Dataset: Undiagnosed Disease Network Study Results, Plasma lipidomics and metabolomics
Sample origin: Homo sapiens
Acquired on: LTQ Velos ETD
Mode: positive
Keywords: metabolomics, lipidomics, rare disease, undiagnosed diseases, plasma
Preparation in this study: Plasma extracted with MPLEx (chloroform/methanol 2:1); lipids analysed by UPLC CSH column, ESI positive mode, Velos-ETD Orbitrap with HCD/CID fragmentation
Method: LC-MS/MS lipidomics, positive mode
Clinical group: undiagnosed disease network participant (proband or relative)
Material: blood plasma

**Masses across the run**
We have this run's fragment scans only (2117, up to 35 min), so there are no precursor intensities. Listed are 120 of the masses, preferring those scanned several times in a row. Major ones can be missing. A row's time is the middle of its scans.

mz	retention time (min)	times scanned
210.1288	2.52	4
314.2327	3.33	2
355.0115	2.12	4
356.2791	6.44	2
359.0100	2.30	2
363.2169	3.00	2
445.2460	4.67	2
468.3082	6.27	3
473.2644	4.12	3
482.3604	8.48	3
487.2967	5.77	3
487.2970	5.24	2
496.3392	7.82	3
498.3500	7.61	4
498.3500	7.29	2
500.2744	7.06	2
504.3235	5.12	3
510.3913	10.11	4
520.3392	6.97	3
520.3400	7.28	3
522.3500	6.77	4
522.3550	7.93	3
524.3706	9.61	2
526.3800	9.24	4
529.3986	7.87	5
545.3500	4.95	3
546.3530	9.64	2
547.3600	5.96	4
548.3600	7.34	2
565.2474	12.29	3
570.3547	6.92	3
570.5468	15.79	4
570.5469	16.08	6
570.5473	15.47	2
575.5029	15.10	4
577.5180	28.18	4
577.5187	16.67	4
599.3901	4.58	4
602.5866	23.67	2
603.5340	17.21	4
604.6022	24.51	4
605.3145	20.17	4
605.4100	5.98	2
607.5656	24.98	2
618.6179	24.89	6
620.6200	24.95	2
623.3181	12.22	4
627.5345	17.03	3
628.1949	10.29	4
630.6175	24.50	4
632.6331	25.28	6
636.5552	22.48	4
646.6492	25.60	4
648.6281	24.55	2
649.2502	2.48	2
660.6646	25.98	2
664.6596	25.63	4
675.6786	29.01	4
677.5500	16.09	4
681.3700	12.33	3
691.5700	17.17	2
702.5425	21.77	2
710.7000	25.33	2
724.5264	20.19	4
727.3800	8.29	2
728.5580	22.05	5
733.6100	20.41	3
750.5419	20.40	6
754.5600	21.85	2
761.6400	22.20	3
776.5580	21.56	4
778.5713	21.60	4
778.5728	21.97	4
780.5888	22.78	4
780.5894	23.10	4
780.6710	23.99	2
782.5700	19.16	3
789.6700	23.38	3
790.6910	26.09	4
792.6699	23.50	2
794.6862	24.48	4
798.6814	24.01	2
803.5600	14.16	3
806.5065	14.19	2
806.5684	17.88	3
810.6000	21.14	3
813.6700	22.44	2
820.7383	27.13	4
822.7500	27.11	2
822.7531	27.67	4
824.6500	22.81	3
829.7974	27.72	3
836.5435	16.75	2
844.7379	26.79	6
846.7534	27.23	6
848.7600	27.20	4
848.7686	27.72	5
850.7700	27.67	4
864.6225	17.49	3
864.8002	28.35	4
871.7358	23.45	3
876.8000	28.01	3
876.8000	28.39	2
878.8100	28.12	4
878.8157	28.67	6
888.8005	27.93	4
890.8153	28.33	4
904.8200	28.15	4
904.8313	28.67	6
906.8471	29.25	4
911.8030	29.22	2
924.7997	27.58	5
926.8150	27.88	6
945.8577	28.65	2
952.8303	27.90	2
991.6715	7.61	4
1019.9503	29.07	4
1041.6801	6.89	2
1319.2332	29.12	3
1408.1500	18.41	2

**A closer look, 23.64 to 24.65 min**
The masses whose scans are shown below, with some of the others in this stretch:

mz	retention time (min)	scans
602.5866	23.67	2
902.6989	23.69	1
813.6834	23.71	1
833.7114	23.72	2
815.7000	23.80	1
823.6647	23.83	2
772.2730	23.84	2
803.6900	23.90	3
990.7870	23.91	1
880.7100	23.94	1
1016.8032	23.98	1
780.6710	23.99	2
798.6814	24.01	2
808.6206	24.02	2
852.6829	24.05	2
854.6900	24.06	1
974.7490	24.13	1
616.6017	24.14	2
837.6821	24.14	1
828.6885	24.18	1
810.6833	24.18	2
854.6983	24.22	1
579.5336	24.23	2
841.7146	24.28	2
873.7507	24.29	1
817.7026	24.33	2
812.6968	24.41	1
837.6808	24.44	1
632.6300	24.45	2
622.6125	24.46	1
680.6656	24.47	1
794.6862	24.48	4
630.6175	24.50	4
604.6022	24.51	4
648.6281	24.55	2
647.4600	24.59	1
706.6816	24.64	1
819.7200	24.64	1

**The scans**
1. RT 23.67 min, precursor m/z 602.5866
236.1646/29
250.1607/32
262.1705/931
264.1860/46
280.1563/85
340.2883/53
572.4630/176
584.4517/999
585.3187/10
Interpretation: Composition C40H76NO2+; not identified further. A better scan would help confirm this. Much of the strong signal is not assigned to this ion.

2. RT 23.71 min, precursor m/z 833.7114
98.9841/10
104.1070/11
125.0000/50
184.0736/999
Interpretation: Tentatively the lipid PC O-39:1 (C47H94NO7P, [M+NH4]+). A better scan would help confirm this. Estimated probability 0.61.
Fragment ions:
  184.0736 = C5H15NO4P+
  125.0000 = C2H6O4P+

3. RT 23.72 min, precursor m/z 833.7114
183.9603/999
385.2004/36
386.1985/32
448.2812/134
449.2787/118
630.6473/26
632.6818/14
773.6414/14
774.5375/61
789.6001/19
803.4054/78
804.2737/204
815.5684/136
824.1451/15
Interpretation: Ion formula probably C47H98N2O7P+. A better scan would help confirm this.

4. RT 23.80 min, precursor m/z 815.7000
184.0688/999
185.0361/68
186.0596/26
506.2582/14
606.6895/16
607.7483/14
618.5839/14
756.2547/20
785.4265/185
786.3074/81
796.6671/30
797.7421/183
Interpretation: Composition C47H96N2O6P+; not identified further.

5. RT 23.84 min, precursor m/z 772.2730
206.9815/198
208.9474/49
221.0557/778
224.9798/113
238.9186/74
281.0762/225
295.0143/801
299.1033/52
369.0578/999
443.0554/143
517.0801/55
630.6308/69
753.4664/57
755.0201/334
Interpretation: Reads as siloxane background ion. A better scan would help confirm this. Estimated probability 0.93.

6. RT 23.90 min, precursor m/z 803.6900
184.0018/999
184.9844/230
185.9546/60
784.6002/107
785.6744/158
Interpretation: Ion formula probably C46H94N2O6P+. What was isolated is the M+2 isotope of that ion.

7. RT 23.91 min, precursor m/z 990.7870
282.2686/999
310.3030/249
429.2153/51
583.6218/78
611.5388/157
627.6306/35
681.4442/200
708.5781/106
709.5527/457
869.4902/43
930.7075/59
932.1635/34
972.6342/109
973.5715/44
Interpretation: Ion formula probably C59H109NO8P+.

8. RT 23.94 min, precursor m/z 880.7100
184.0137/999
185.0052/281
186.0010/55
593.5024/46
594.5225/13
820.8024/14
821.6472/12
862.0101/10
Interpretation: Ion formula probably C52H99NO7P+. A better scan would help confirm this. Estimated probability 0.70.

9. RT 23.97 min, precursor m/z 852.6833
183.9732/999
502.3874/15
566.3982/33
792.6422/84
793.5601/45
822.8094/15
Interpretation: Ion formula probably C50H95NO7P+. A better scan would help confirm this. Much of the strong signal is not assigned to this ion.

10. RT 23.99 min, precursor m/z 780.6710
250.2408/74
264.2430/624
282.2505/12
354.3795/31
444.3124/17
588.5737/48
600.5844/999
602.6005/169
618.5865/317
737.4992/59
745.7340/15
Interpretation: Likely formula C47H91NO8 ([M+H-H2O]+, ion C47H90NO7+). A better scan would help confirm this. Estimated probability 0.92.
Fragment ions:
  600.5844 = C41H76O2+•
  588.5737 = C39H74NO2+ (C8H16O5 lost)

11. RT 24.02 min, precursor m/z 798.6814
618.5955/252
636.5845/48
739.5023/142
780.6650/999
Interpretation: Composition C47H92NO8+; not identified further. A better scan would help confirm this.

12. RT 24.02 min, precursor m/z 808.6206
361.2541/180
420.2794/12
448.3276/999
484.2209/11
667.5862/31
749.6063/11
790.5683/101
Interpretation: Composition C47H87NO7P+; not identified further. A better scan would help confirm this.

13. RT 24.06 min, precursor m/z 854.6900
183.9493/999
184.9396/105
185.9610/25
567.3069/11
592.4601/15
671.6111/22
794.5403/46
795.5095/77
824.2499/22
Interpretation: Ion formula probably C50H95NO7P+. What was isolated is the M+2 isotope of that ion.

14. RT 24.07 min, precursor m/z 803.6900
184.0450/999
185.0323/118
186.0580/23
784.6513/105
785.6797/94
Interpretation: Ion formula probably C46H94N2O6P+. What was isolated is the M+2 isotope of that ion.

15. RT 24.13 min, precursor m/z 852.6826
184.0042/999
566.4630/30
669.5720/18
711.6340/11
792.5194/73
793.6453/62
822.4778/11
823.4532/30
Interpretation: Ion formula probably C50H95NO7P+. A better scan would help confirm this.

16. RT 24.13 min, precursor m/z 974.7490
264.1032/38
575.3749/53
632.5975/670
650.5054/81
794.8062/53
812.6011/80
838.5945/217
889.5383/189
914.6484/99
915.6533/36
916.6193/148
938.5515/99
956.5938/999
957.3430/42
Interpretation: Ion formula probably C54H104NO13+. A better scan would help confirm this. Much of the strong signal is not assigned to this ion.

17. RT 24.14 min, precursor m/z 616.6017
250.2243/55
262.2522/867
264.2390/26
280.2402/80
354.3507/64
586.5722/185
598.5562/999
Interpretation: Ion formula probably C41H78NO2+.

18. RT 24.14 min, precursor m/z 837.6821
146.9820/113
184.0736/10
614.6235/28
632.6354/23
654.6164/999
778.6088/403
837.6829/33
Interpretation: Probably SM 42:1;O2, C47H95N2O6P, as [M+Na]+. Estimated probability 0.83.
Fragment ions:
  837.6829 = C47H95N2NaO6P+ (precursor)
  778.6088 = C44H86NNaO6P+ (C3H9N lost)
  146.9820 = C2H5NaO4P+

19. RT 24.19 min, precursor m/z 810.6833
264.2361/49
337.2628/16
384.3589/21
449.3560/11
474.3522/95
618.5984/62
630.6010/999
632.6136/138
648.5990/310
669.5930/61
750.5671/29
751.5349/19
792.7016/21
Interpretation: Likely formula C48H91NO8 ([M+H]+, ion C48H92NO8+). Estimated probability 0.93. Class: Sphingolipids. A better scan would help confirm this.
Fragment ions:
  632.6136 = C45H78N+
  630.6010 = C38H80NO5+ (C10H12O3 lost)

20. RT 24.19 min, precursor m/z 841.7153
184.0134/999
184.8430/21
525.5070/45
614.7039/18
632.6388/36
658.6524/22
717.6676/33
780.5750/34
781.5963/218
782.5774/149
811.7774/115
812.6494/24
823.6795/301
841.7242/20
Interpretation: Likely formula C49H97N2O6P ([M+H]+, ion C49H98N2O6P+). Estimated probability 0.84. Class: Sphingolipids. A better scan would help confirm this.
Fragment ions:
  841.7242 = C49H98N2O6P+ (precursor)
  823.6795 = C49H94NO6P+•

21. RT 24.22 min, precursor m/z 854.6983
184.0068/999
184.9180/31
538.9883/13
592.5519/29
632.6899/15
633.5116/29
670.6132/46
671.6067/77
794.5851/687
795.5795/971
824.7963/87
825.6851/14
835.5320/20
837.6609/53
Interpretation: Ion formula probably C50H97NO7P+. A better scan would help confirm this. Much of the strong signal is not assigned to this ion.

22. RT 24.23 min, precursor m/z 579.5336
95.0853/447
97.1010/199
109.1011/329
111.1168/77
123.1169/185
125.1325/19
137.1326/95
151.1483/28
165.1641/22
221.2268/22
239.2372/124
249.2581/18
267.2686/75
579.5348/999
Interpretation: Ion formula probably C37H71O4+.
Fragment ions:
  579.5348 = C37H71O4+ (precursor)
  267.2686 = C18H35O+
  249.2581 = C18H33+
  239.2372 = C16H31O+
  221.2268 = C16H29+
  165.1641 = C12H21+
  151.1483 = C11H19+
  137.1326 = C10H17+
  125.1325 = C9H17+
  123.1169 = C9H15+
  111.1168 = C8H15+
  109.1011 = C8H13+
  97.1010 = C7H13+
  95.0853 = C7H11+

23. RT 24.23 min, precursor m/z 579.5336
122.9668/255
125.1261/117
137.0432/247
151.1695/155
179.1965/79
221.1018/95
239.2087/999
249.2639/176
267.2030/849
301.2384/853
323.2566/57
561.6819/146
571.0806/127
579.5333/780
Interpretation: Composition C37H71O4+; not identified further. A better scan would help confirm this. Much of the strong signal is not assigned to this ion.

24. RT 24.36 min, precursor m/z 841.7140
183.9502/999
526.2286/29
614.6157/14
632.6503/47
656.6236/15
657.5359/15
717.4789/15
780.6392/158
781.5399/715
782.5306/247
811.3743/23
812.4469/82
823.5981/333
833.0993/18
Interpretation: Ion formula probably C49H98N2O6P+. A better scan would help confirm this. Much of the strong signal is not assigned to this ion.

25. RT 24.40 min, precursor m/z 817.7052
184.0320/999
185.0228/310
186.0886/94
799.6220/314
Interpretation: Ion formula probably C47H96N2O6P+. What was isolated is the M+2 isotope of that ion. Estimated probability 0.64.

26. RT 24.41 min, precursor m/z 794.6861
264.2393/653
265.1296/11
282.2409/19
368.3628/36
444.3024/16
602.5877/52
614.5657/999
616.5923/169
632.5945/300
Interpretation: Likely formula C48H93NO8 ([M+H-H2O]+, ion C48H92NO7+). A better scan would help confirm this. Estimated probability 0.92.
Fragment ions:
  616.5923 = C45H76+•
  614.5657 = C41H74O3+•
  602.5877 = C40H76NO2+ (C8H16O5 lost)

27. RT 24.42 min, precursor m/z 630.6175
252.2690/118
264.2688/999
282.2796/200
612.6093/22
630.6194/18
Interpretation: Tentatively the lipid Cer 42:2;O2 (C42H81NO3, [M+H-H2O]+). Estimated probability 0.67.
Fragment ions:
  630.6194 = C42H80NO2+ (precursor)
  282.2796 = C18H36NO+
  264.2688 = C18H34N+
  252.2690 = C17H34N+

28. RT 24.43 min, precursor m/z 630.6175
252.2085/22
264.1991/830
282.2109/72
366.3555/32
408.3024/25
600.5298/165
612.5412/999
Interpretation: Ion formula probably C42H80NO2+. A better scan would help confirm this. Much of the strong signal is not assigned to this ion.

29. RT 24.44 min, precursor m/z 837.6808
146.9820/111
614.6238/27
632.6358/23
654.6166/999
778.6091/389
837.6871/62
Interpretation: Probably SM 42:1;O2, C47H95N2O6P, as [M+Na]+. Estimated probability 0.83.
Fragment ions:
  837.6871 = C47H95N2NaO6P+ (precursor)
  778.6091 = C44H86NNaO6P+ (C3H9N lost)
  146.9820 = C2H5NaO4P+

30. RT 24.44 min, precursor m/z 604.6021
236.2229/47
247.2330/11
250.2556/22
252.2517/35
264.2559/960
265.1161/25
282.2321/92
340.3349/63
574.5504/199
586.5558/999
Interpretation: Composition C40H78NO2+; not identified further. A better scan would help confirm this. Much of the strong signal is not assigned to this ion.

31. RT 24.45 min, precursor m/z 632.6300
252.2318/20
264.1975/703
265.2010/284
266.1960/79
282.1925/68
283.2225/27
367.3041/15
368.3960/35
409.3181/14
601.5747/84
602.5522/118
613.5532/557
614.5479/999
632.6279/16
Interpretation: Composition C42H82NO2+; not identified further. A better scan would help confirm this. Much of the strong signal is not assigned to this ion.

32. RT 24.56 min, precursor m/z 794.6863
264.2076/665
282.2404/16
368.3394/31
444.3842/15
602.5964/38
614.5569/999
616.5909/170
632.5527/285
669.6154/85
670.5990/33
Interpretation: Composition C48H92NO7+; not identified further. A better scan would help confirm this.

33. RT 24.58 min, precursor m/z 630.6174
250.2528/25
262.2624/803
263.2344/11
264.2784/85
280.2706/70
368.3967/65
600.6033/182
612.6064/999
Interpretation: Probably Cer 42:2;O2, C42H81NO3, as [M+H-H2O]+. A better scan would help confirm this. Estimated probability 0.80.
Fragment ions:
  612.6064 = C42H78NO+ (H2O lost)

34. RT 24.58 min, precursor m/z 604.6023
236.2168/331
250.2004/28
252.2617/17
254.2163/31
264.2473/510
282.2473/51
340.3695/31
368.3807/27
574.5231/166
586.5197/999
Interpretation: Composition C40H78NO2+; not identified further. A better scan would help confirm this. Much of the strong signal is not assigned to this ion.

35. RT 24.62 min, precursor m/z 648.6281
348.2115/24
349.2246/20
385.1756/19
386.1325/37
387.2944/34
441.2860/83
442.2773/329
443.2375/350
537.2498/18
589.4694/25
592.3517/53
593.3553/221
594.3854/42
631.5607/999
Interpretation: Comes out with scan 33, and together they fit one molecule, C42H81NO3, as [M+H-H2O]+ there and [M+H]+ here. So this ion is probably C42H82NO3+.

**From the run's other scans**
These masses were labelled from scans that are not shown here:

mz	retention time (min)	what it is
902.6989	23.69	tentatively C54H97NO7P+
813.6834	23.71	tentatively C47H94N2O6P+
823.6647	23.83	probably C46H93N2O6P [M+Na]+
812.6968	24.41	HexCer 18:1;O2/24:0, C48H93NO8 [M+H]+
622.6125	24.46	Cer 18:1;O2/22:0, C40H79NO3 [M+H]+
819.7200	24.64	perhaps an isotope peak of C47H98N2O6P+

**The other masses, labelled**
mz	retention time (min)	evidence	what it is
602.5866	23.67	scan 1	probably C40H76NO2+ (the spectrum may be mixed)
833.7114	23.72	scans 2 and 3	tentatively PC O-39:1, C47H94NO7P [M+NH4]+
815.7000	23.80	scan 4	probably C47H96N2O6P+
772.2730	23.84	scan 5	probably a siloxane background ion
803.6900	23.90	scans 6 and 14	perhaps an isotope peak of C46H94N2O6P+
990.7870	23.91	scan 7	tentatively C59H109NO8P+
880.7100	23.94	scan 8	tentatively C52H99NO7P+
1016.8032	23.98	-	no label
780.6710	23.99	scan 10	probably C47H91NO8 [M+H-H2O]+
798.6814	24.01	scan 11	probably C47H92NO8+
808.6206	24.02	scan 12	probably C47H87NO7P+
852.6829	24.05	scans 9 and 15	tentatively C50H95NO7P+ (the spectrum may be mixed)
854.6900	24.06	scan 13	perhaps an isotope peak of C50H95NO7P+
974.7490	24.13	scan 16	tentatively C54H104NO13+ (the spectrum may be mixed)
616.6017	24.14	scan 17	tentatively C41H78NO2+
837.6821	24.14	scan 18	likely SM 42:1;O2, C47H95N2O6P [M+Na]+
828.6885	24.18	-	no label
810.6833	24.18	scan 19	probably C48H91NO8 [M+H]+
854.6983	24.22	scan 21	tentatively C50H97NO7P+ (the spectrum may be mixed)
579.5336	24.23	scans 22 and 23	tentatively C37H71O4+
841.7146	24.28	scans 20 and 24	probably C49H97N2O6P [M+H]+
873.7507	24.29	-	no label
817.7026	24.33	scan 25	perhaps an isotope peak of C47H96N2O6P+
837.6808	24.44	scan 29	likely SM 42:1;O2, C47H95N2O6P [M+Na]+
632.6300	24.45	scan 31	probably C42H82NO2+ (the spectrum may be mixed)
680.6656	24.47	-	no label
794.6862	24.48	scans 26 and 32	probably C48H93NO8 [M+H-H2O]+
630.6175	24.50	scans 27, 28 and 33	likely Cer 42:2;O2, C42H81NO3 [M+H-H2O]+
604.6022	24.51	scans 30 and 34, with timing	probably [M+H-H2O]+ of the molecule that gives 622.6125 (Cer 18:1;O2/22:0)
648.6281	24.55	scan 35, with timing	probably [M+H]+ of the molecule that gives 630.6175 (likely Cer 42:2;O2)
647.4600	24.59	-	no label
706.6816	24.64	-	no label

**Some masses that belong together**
- At 24.46 min, 2 masses probably come from one molecule, Cer 18:1;O2/22:0 (C40H79NO3): 622.6125 [M+H]+ and 604.6022 [M+H-H2O]+.
- At 24.50 min, 2 masses probably come from one molecule, likely Cer 42:2;O2 (C42H81NO3): 630.6175 [M+H-H2O]+ and 648.6281 [M+H]+.